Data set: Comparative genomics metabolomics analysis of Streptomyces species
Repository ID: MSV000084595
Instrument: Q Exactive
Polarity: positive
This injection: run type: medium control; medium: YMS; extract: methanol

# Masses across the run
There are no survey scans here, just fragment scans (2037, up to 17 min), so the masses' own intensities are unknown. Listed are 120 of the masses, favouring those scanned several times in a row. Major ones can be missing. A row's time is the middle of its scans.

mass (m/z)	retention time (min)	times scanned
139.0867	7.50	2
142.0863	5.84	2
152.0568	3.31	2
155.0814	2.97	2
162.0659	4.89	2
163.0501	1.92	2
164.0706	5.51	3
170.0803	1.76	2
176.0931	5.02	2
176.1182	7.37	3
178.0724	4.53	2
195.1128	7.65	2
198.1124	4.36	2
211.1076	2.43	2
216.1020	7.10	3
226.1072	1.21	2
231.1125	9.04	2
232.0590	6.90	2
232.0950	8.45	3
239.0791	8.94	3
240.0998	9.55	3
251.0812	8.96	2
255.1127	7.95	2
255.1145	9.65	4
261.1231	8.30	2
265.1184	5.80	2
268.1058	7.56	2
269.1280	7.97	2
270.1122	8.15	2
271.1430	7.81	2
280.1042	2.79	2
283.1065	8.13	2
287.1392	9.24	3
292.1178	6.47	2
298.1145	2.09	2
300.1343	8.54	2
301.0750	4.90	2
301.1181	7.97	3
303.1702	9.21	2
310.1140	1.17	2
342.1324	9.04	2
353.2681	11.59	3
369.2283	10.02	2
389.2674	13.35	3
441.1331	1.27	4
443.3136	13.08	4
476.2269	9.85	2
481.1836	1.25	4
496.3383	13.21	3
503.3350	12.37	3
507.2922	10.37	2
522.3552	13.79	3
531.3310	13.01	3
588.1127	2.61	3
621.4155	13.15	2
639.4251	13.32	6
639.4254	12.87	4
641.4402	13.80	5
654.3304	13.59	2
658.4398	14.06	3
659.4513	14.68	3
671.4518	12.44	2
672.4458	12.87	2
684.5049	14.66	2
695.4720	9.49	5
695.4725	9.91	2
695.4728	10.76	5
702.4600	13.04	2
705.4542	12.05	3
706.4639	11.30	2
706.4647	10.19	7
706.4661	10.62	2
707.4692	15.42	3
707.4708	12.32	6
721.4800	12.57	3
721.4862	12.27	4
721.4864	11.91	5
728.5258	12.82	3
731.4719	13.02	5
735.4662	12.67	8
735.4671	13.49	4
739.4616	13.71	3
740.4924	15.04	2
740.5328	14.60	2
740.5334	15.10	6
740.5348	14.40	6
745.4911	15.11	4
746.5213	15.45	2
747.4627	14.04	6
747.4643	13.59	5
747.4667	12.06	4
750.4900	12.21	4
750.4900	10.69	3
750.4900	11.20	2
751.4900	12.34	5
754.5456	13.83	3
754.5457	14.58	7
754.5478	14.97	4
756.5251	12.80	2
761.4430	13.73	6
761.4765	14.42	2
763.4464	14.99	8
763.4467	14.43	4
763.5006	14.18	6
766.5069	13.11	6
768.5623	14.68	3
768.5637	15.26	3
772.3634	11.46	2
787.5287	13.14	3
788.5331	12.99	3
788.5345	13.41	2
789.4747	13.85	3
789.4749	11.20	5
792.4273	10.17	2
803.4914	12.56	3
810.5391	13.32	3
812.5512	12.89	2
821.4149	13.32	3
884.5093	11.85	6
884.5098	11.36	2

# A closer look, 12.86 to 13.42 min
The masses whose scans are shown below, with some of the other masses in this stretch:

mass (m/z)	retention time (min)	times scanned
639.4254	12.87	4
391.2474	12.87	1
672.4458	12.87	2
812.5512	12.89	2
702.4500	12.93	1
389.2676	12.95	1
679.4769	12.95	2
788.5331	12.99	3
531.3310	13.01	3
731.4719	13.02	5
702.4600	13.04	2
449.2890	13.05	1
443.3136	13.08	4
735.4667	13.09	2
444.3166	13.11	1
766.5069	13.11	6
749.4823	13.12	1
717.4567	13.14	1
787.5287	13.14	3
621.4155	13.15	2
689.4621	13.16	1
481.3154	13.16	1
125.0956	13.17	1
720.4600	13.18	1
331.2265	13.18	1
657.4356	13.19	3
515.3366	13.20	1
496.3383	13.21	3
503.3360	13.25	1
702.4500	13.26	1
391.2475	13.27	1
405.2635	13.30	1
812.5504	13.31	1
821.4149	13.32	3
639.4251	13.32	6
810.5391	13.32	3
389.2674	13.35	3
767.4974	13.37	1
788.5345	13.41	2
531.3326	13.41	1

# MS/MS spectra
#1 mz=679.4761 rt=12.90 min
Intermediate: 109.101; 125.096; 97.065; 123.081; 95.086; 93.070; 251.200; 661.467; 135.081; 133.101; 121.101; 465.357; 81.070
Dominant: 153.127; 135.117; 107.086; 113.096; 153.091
Composition C39H67O9+; not identified further. (p = 0.96).
Peak assignments:
  81.070 C6H9+
  93.070 C7H9+
  95.086 C7H11+
  97.065 C6H9O+
  107.086 C8H11+
  109.101 C8H13+
  113.096 C7H13O+
  121.101 C9H13+
  123.081 C8H11O+
  125.096 C8H13O+
  133.101 C10H13+
  135.081 C9H11O+
  135.117 C10H15+
  153.091 C9H13O2+
  153.127 C10H17O+
  251.200 C16H27O2+
  465.357 C28H49O5+
  661.467 C39H65O8+ (loss of H2O)

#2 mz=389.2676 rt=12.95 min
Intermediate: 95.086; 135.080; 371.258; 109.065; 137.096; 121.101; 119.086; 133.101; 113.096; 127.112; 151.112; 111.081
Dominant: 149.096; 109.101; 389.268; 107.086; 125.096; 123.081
Tentative composition C24H37O4+. (p = 0.81).
Peak assignments:
  95.086 C7H11+
  107.086 C8H11+
  109.065 C7H9O+
  109.101 C8H13+
  111.081 C7H11O+
  113.096 C7H13O+
  119.086 C9H11+
  121.101 C9H13+
  123.081 C8H11O+
  125.096 C8H13O+
  127.112 C8H15O+
  133.101 C10H13+
  135.080 C9H11O+
  137.096 C9H13O+
  149.096 C10H13O+
  151.112 C10H15O+
  371.258 C24H35O3+ (loss of H2O)
  389.268 C24H37O4+ (precursor)

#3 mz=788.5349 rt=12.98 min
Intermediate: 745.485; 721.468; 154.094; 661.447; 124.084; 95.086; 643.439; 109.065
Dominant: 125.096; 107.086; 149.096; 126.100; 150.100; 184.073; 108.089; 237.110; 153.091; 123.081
Small ions: 149.096 C10H13O+, 125.096 C8H13O+, 123.081 C8H11O+, 109.065 C7H9O+, 107.086 C8H11+, 95.086 C7H11+.

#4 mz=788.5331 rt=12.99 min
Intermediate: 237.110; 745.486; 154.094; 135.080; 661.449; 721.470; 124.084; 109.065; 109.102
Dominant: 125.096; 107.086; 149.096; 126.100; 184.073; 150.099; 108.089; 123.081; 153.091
Small ions: 149.096 C10H13O+, 135.080 C9H11O+, 125.096 C8H13O+, 123.081 C8H11O+, 109.102 C8H13+, 109.065 C7H9O+, 107.086 C8H11+.

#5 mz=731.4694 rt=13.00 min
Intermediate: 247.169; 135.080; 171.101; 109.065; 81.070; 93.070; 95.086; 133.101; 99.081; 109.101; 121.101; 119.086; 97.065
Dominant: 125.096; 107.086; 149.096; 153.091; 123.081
Composition C42H67O10+; not identified further. A better scan would help confirm this. (p = 0.91).
Peak assignments:
  81.070 C6H9+
  93.070 C7H9+
  95.086 C7H11+
  97.065 C6H9O+
  99.081 C6H11O+
  107.086 C8H11+
  109.065 C7H9O+
  109.101 C8H13+
  119.086 C9H11+
  121.101 C9H13+
  123.081 C8H11O+
  125.096 C8H13O+
  133.101 C10H13+
  135.080 C9H11O+
  149.096 C10H13O+
  153.091 C9H13O2+
  171.101 C9H15O3+
  247.169 C16H23O2+

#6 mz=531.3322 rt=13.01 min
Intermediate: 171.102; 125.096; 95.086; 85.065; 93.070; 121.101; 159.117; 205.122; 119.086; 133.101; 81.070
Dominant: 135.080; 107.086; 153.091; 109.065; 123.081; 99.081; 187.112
Tentative composition C31H47O7+. (p = 0.81).
Peak assignments:
  81.070 C6H9+
  85.065 C5H9O+
  93.070 C7H9+
  95.086 C7H11+
  99.081 C6H11O+
  107.086 C8H11+
  109.065 C7H9O+
  119.086 C9H11+
  121.101 C9H13+
  123.081 C8H11O+
  125.096 C8H13O+
  133.101 C10H13+
  135.080 C9H11O+
  153.091 C9H13O2+
  159.117 C12H15+
  171.102 C9H15O3+
  187.112 C13H15O+
  205.122 C13H17O2+

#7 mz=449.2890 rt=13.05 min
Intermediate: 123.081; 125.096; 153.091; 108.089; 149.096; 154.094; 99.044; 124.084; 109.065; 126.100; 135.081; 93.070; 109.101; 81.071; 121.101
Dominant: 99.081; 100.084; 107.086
Small ions: 149.096 C10H13O+, 135.081 C9H11O+, 125.096 C8H13O+, 123.081 C8H11O+, 121.101 C9H13+, 109.101 C8H13+, 109.065 C7H9O+, 107.086 C8H11+, 99.081 C6H11O+, 99.044 C5H7O2+, 93.070 C7H9+.

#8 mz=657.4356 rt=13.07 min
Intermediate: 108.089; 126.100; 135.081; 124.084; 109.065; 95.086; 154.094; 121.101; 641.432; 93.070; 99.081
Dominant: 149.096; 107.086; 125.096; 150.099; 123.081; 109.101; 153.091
Tentatively C=CC=CCCC1OC2CCC3(C)OC4C(O)CC5(C)OC(CCC=C(C)C(C)=CC=O)C(C)CC5OC4CC3OC2CCC1(C)O or a related isomer (C39H60O8, [M+H]+). (p = 0.51).
Ranked candidates for C39H60O8 [M+H]+:
  C=CC=CCCC1OC2CCC3(C)OC4C(O)CC5(C)OC(CCC=C(C)C(C)=CC=O)C(C)CC5OC4CC3OC2CCC1(C)O: 0.17
  C=CC=CCCC1CC(C)(O)CC2OC3CC4OC5CC(C)C(CCC=C(C)C(C)=CC=O)OC5(C)CC(O)C4OC3(C)CCC2O1: 0.10
  other: 0.73
Peak assignments:
  93.070 C7H9+
  95.086 C7H11+
  99.081 C6H11O+
  107.086 C8H11+
  109.065 C7H9O+
  109.101 C8H13+
  121.101 C9H13+
  123.081 C8H11O+
  125.096 C8H13O+
  135.081 C9H11O+
  149.096 C10H13O+
  153.091 C9H13O2+

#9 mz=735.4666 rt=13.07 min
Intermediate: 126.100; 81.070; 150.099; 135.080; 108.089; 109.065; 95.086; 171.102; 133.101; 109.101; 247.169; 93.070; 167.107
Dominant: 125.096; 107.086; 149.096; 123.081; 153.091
Likely formula C41H66O11 ([M+H]+, ion C41H67O11+). (p = 0.84).
Peak assignments:
  81.070 C6H9+
  93.070 C7H9+
  95.086 C7H11+
  107.086 C8H11+
  109.065 C7H9O+
  109.101 C8H13+
  123.081 C8H11O+
  125.096 C8H13O+
  133.101 C10H13+
  135.080 C9H11O+
  149.096 C10H13O+
  153.091 C9H13O2+
  167.107 C10H15O2+
  171.102 C9H15O3+
  247.169 C16H23O2+

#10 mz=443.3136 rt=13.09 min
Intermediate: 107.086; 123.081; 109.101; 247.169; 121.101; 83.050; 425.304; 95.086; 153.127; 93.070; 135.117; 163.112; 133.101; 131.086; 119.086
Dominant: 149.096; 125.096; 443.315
Composition C28H43O4+; not identified further. (p = 0.92).
Peak assignments:
  83.050 C5H7O+
  93.070 C7H9+
  95.086 C7H11+
  107.086 C8H11+
  109.101 C8H13+
  119.086 C9H11+
  121.101 C9H13+
  123.081 C8H11O+
  125.096 C8H13O+
  131.086 C10H11+
  133.101 C10H13+
  135.117 C10H15+
  149.096 C10H13O+
  153.127 C10H17O+
  163.112 C11H15O+
  247.169 C16H23O2+
  425.304 C28H41O3+ (loss of H2O)
  443.315 C28H43O4+ (precursor)

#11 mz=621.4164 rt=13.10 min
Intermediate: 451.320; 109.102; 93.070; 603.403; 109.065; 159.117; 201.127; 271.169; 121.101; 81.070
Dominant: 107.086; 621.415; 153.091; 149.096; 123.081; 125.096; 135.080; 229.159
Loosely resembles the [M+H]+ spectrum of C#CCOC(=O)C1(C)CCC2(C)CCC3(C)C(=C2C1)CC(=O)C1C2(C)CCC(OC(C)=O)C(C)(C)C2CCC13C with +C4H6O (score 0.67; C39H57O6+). Ranked ion formulas (unconfirmed): C39H57O6+ 0.49. Small ions: 159.117 C12H15+, 149.096 C10H13O+, 135.080 C9H11O+, 125.096 C8H13O+, 123.081 C8H11O+, 121.101 C9H13+, 109.102 C8H13+, 109.065 C7H9O+, 107.086 C8H11+, 93.070 C7H9+, 81.070 C6H9+.

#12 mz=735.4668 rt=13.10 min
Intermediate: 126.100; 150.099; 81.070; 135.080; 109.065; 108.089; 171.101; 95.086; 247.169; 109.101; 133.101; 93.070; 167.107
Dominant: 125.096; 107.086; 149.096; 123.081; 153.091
Likely formula C41H66O11 ([M+H]+, ion C41H67O11+). (p = 0.84).
Peak assignments:
  81.070 C6H9+
  93.070 C7H9+
  95.086 C7H11+
  107.086 C8H11+
  109.065 C7H9O+
  109.101 C8H13+
  123.081 C8H11O+
  125.096 C8H13O+
  133.101 C10H13+
  135.080 C9H11O+
  149.096 C10H13O+
  153.091 C9H13O2+
  167.107 C10H15O2+
  171.101 C9H15O3+
  247.169 C16H23O2+

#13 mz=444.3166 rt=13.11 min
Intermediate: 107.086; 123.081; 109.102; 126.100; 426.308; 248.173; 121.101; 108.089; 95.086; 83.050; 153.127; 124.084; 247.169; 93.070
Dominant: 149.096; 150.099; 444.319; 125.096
Small ions: 153.127 C10H17O+, 149.096 C10H13O+, 125.096 C8H13O+, 123.081 C8H11O+, 121.101 C9H13+, 109.102 C8H13+, 107.086 C8H11+, 95.086 C7H11+, 93.070 C7H9+, 83.050 C5H7O+.

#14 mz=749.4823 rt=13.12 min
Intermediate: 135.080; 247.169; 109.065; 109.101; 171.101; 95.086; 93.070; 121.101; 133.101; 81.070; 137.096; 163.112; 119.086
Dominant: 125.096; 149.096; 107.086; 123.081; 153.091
Composition C42H69O11+; not identified further. (p = 0.96).
Peak assignments:
  81.070 C6H9+
  93.070 C7H9+
  95.086 C7H11+
  107.086 C8H11+
  109.065 C7H9O+
  109.101 C8H13+
  119.086 C9H11+
  121.101 C9H13+
  123.081 C8H11O+
  125.096 C8H13O+
  133.101 C10H13+
  135.080 C9H11O+
  137.096 C9H13O+
  149.096 C10H13O+
  153.091 C9H13O2+
  163.112 C11H15O+
  171.101 C9H15O3+
  247.169 C16H23O2+

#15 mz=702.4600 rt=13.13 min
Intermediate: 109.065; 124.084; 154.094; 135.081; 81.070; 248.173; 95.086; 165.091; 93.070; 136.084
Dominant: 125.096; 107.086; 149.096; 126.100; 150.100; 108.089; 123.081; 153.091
Small ions: 149.096 C10H13O+, 135.081 C9H11O+, 125.096 C8H13O+, 123.081 C8H11O+, 109.065 C7H9O+, 107.086 C8H11+, 95.086 C7H11+, 93.070 C7H9+, 81.070 C6H9+.

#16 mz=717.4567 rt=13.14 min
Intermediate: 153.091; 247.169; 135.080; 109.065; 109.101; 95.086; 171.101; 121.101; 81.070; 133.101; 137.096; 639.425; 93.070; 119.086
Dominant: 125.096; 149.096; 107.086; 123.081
Comes out with scan 9, and the two masses fit one molecule, C41H66O11, as [M+H]+ there and [M+H-H2O]+ here. That would make the ion C41H65O10+.
Peak assignments:
  81.070 C6H9+
  93.070 C7H9+
  95.086 C7H11+
  107.086 C8H11+
  109.065 C7H9O+
  109.101 C8H13+
  119.086 C9H11+
  121.101 C9H13+
  123.081 C8H11O+
  125.096 C8H13O+
  133.101 C10H13+
  135.080 C9H11O+
  137.096 C9H13O+
  149.096 C10H13O+
  153.091 C9H13O2+
  171.101 C9H15O3+
  247.169 C16H23O2+
  639.425 C39H59O7+ (loss of C2H6O3)

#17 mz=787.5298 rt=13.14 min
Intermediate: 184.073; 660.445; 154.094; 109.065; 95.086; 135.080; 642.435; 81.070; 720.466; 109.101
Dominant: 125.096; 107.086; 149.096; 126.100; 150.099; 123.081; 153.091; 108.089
Small ions: 149.096 C10H13O+, 135.080 C9H11O+, 125.096 C8H13O+, 123.081 C8H11O+, 109.101 C8H13+, 109.065 C7H9O+, 107.086 C8H11+, 95.086 C7H11+, 81.070 C6H9+.

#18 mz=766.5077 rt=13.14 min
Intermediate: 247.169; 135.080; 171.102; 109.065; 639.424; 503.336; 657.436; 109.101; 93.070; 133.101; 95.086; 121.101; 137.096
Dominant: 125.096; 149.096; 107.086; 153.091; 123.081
Likely formula C42H68O11 ([M+NH4]+, ion C42H72NO11+). (p = 0.93).
Peak assignments:
  93.070 C7H9+
  95.086 C7H11+
  107.086 C8H11+
  109.065 C7H9O+
  109.101 C8H13+
  121.101 C9H13+
  123.081 C8H11O+
  125.096 C8H13O+
  133.101 C10H13+
  135.080 C9H11O+
  137.096 C9H13O+
  149.096 C10H13O+
  153.091 C9H13O2+
  171.102 C9H15O3+
  247.169 C16H23O2+
  503.336 C30H47O6+
  657.436 C39H61O8+

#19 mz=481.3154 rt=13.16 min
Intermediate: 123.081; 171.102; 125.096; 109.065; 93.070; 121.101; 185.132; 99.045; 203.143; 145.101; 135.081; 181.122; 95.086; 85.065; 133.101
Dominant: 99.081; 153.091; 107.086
Tentative composition C27H45O7+. (p = 0.79).
Peak assignments:
  85.065 C5H9O+
  93.070 C7H9+
  95.086 C7H11+
  99.045 C5H7O2+
  99.081 C6H11O+
  107.086 C8H11+
  109.065 C7H9O+
  121.101 C9H13+
  123.081 C8H11O+
  125.096 C8H13O+
  133.101 C10H13+
  135.081 C9H11O+
  145.101 C11H13+
  153.091 C9H13O2+
  171.102 C9H15O3+
  181.122 C11H17O2+
  185.132 C14H17+
  203.143 C14H19O+

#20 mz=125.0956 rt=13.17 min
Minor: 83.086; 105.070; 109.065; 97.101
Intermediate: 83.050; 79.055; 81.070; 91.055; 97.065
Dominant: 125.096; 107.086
Composition C8H13O+; not identified further. (p = 1.00). Likely class: Organooxygen compounds.
Peak assignments:
  79.055 C6H7+ (loss of C2H6O)
  81.070 C6H9+ (loss of C2H4O)
  83.050 C5H7O+ (loss of C3H6)
  83.086 C6H11+ (loss of C2H2O)
  91.055 C7H7+
  97.065 C6H9O+ (loss of C2H4)
  97.101 C7H13+ (loss of CO)
  107.086 C8H11+ (loss of H2O)
  109.065 C7H9O+ (loss of CH4)
  125.096 C8H13O+ (precursor)

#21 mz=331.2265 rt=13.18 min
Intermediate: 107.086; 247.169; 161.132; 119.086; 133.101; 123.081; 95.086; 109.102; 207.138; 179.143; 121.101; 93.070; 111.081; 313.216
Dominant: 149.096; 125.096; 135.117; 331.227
Tentative composition C21H31O3+. (p = 0.78).
Peak assignments:
  93.070 C7H9+
  95.086 C7H11+
  107.086 C8H11+
  109.102 C8H13+
  111.081 C7H11O+
  119.086 C9H11+
  121.101 C9H13+
  123.081 C8H11O+
  125.096 C8H13O+
  133.101 C10H13+
  135.117 C10H15+
  149.096 C10H13O+
  161.132 C12H17+
  179.143 C12H19O+
  207.138 C13H19O2+
  247.169 C16H23O2+ (loss of C5H8O)
  313.216 C21H29O2+ (loss of H2O)
  331.227 C21H31O3+ (precursor)

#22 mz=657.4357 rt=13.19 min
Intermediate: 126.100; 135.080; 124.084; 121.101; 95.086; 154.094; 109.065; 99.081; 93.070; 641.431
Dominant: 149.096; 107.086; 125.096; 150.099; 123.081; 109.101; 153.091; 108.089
Tentatively C=CC=CCCC1OC2CCC3(C)OC4C(O)CC5(C)OC(CCC=C(C)C(C)=CC=O)C(C)CC5OC4CC3OC2CCC1(C)O or a related isomer (C39H60O8, [M+H]+). (p = 0.51).
Ranked candidates for C39H60O8 [M+H]+:
  C=CC=CCCC1OC2CCC3(C)OC4C(O)CC5(C)OC(CCC=C(C)C(C)=CC=O)C(C)CC5OC4CC3OC2CCC1(C)O: 0.17
  C=CC=CCCC1CC(C)(O)CC2OC3CC4OC5CC(C)C(CCC=C(C)C(C)=CC=O)OC5(C)CC(O)C4OC3(C)CCC2O1: 0.10
  other: 0.73
Peak assignments:
  93.070 C7H9+
  95.086 C7H11+
  99.081 C6H11O+
  107.086 C8H11+
  109.065 C7H9O+
  109.101 C8H13+
  121.101 C9H13+
  123.081 C8H11O+
  125.096 C8H13O+
  135.080 C9H11O+
  149.096 C10H13O+
  153.091 C9H13O2+

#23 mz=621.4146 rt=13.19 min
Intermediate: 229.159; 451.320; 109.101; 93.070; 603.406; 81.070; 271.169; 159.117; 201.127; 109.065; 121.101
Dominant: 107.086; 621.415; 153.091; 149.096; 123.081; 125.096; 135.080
Level 4: C39H56O6 | [M+H]+.
Peak assignments:
  81.070 C6H9+
  93.070 C7H9+
  107.086 C8H11+
  109.065 C7H9O+
  109.101 C8H13+
  121.101 C9H13+
  123.081 C8H11O+
  125.096 C8H13O+
  135.080 C9H11O+
  149.096 C10H13O+
  153.091 C9H13O2+
  159.117 C12H15+
  201.127 C14H17O+
  229.159 C16H21O+
  271.169 C18H23O2+
  451.320 C30H43O3+
  603.406 C39H55O5+ (loss of H2O)
  621.415 C39H57O6+ (precursor)

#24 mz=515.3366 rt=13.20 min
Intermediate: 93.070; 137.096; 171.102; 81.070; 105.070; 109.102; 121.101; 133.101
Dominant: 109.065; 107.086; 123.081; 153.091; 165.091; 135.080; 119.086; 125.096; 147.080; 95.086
Tentative composition C31H47O6+. (p = 0.79).
Peak assignments:
  81.070 C6H9+
  93.070 C7H9+
  95.086 C7H11+
  105.070 C8H9+
  107.086 C8H11+
  109.065 C7H9O+
  109.102 C8H13+
  119.086 C9H11+
  121.101 C9H13+
  123.081 C8H11O+
  125.096 C8H13O+
  133.101 C10H13+
  135.080 C9H11O+
  137.096 C9H13O+
  147.080 C10H11O+
  153.091 C9H13O2+
  165.091 C10H13O2+
  171.102 C9H15O3+

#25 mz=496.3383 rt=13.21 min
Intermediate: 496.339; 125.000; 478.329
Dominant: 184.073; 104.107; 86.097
[M+H]+ of LPC 16:0, C24H50NO7P (rule-based lipid annotation). Branching and the place of the chain on the backbone are not determined.
Peak assignments:
  86.097 C5H12N+
  104.107 C5H14NO+
  125.000 C2H6O4P+
  184.073 C5H15NO4P+
  478.329 C24H49NO6P+ (loss of H2O)
  496.339 C24H51NO7P+ (precursor)

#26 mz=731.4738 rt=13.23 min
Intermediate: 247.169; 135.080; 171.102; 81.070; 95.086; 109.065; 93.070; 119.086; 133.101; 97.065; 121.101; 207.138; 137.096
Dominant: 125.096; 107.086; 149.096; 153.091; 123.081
Composition C42H67O10+; not identified further. (p = 0.95).
Peak assignments:
  81.070 C6H9+
  93.070 C7H9+
  95.086 C7H11+
  97.065 C6H9O+
  107.086 C8H11+
  109.065 C7H9O+
  119.086 C9H11+
  121.101 C9H13+
  123.081 C8H11O+
  125.096 C8H13O+
  133.101 C10H13+
  135.080 C9H11O+
  137.096 C9H13O+
  149.096 C10H13O+
  153.091 C9H13O2+
  171.102 C9H15O3+
  207.138 C13H19O2+
  247.169 C16H23O2+

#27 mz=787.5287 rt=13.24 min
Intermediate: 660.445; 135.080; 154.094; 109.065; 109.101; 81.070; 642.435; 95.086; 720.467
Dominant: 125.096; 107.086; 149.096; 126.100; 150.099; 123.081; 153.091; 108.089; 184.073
Small ions: 149.096 C10H13O+, 135.080 C9H11O+, 125.096 C8H13O+, 123.081 C8H11O+, 109.101 C8H13+, 109.065 C7H9O+, 107.086 C8H11+, 95.086 C7H11+, 81.070 C6H9+.

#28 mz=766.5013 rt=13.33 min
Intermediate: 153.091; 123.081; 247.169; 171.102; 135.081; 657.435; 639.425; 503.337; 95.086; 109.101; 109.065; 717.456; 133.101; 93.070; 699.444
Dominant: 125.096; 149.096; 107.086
Tentative composition C42H73NO9P+. This ion alone may not settle the call. (p = 0.78).
Peak assignments:
  93.070 C7H9+
  95.086 C7H11+
  107.086 C8H11+
  109.065 C7H9O+
  109.101 C8H13+
  123.081 C8H11O+
  125.096 C8H13O+
  133.101 C10H13+
  135.081 C9H11O+
  149.096 C10H13O+
  153.091 C9H13O2+
  171.102 C9H15O3+
  247.169 C16H23O2+

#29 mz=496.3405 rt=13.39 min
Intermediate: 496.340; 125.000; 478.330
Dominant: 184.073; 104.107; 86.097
Lipid: LPC 16:0 (C24H50NO7P, [M+H]+).
Peak assignments:
  86.097 C5H12N+
  104.107 C5H14NO+
  125.000 C2H6O4P+
  184.073 C5H15NO4P+
  478.330 C24H49NO6P+ (loss of H2O)
  496.340 C24H51NO7P+ (precursor)

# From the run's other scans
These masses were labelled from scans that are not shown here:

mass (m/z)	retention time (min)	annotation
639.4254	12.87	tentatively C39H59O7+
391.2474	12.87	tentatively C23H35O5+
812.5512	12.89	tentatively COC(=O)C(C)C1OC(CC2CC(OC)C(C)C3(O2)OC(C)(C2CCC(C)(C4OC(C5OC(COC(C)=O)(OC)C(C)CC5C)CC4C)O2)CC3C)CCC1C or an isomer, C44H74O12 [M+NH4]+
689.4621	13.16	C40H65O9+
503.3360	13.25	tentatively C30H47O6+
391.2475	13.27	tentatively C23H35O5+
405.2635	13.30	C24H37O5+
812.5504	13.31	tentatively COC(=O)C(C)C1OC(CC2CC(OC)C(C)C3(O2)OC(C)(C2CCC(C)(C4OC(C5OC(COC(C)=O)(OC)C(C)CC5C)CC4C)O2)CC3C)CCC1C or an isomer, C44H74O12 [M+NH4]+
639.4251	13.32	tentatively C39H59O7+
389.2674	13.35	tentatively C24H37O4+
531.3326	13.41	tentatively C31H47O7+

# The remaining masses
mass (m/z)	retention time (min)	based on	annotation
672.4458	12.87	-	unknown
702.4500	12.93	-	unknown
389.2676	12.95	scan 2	tentatively C24H37O4+
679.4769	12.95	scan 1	C39H67O9+
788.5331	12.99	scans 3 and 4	unknown
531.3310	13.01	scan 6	tentatively C31H47O7+
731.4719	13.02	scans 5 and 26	probably C42H67O10+
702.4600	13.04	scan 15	unknown
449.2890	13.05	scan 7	unknown
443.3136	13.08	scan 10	C28H43O4+
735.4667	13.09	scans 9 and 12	probably C41H66O11 [M+H]+
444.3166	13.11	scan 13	unknown
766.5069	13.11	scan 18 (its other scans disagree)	probably C42H68O11 [M+NH4]+
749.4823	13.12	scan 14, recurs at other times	C42H69O11+ (perhaps background, or a peak's tail)
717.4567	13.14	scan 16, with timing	probably [M+H-H2O]+ of the molecule that gives 735.4667 (C41H66O11)
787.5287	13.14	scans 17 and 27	unknown
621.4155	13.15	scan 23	probably C39H56O6 [M+H]+
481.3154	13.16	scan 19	tentatively C27H45O7+
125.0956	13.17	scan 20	C8H13O+
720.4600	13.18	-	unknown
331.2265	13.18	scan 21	tentatively C21H31O3+
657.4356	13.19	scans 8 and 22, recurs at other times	tentatively C=CC=CCCC1OC2CCC3(C)OC4C(O)CC5(C)OC(CCC=C(C)C(C)=CC=O)C(C)CC5OC4CC3OC2CCC1(C)O or an isomer, C39H60O8 [M+H]+ (perhaps background, or a peak's tail)
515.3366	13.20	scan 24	tentatively C31H47O6+
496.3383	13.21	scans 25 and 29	LPC 16:0, C24H50NO7P [M+H]+
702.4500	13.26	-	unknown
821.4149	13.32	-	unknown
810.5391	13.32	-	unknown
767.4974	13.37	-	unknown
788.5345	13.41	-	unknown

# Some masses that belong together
- At 13.09 min, 2 masses probably come from one molecule, C41H66O11: 735.4667 [M+H]+ and 717.4567 [M+H-H2O]+.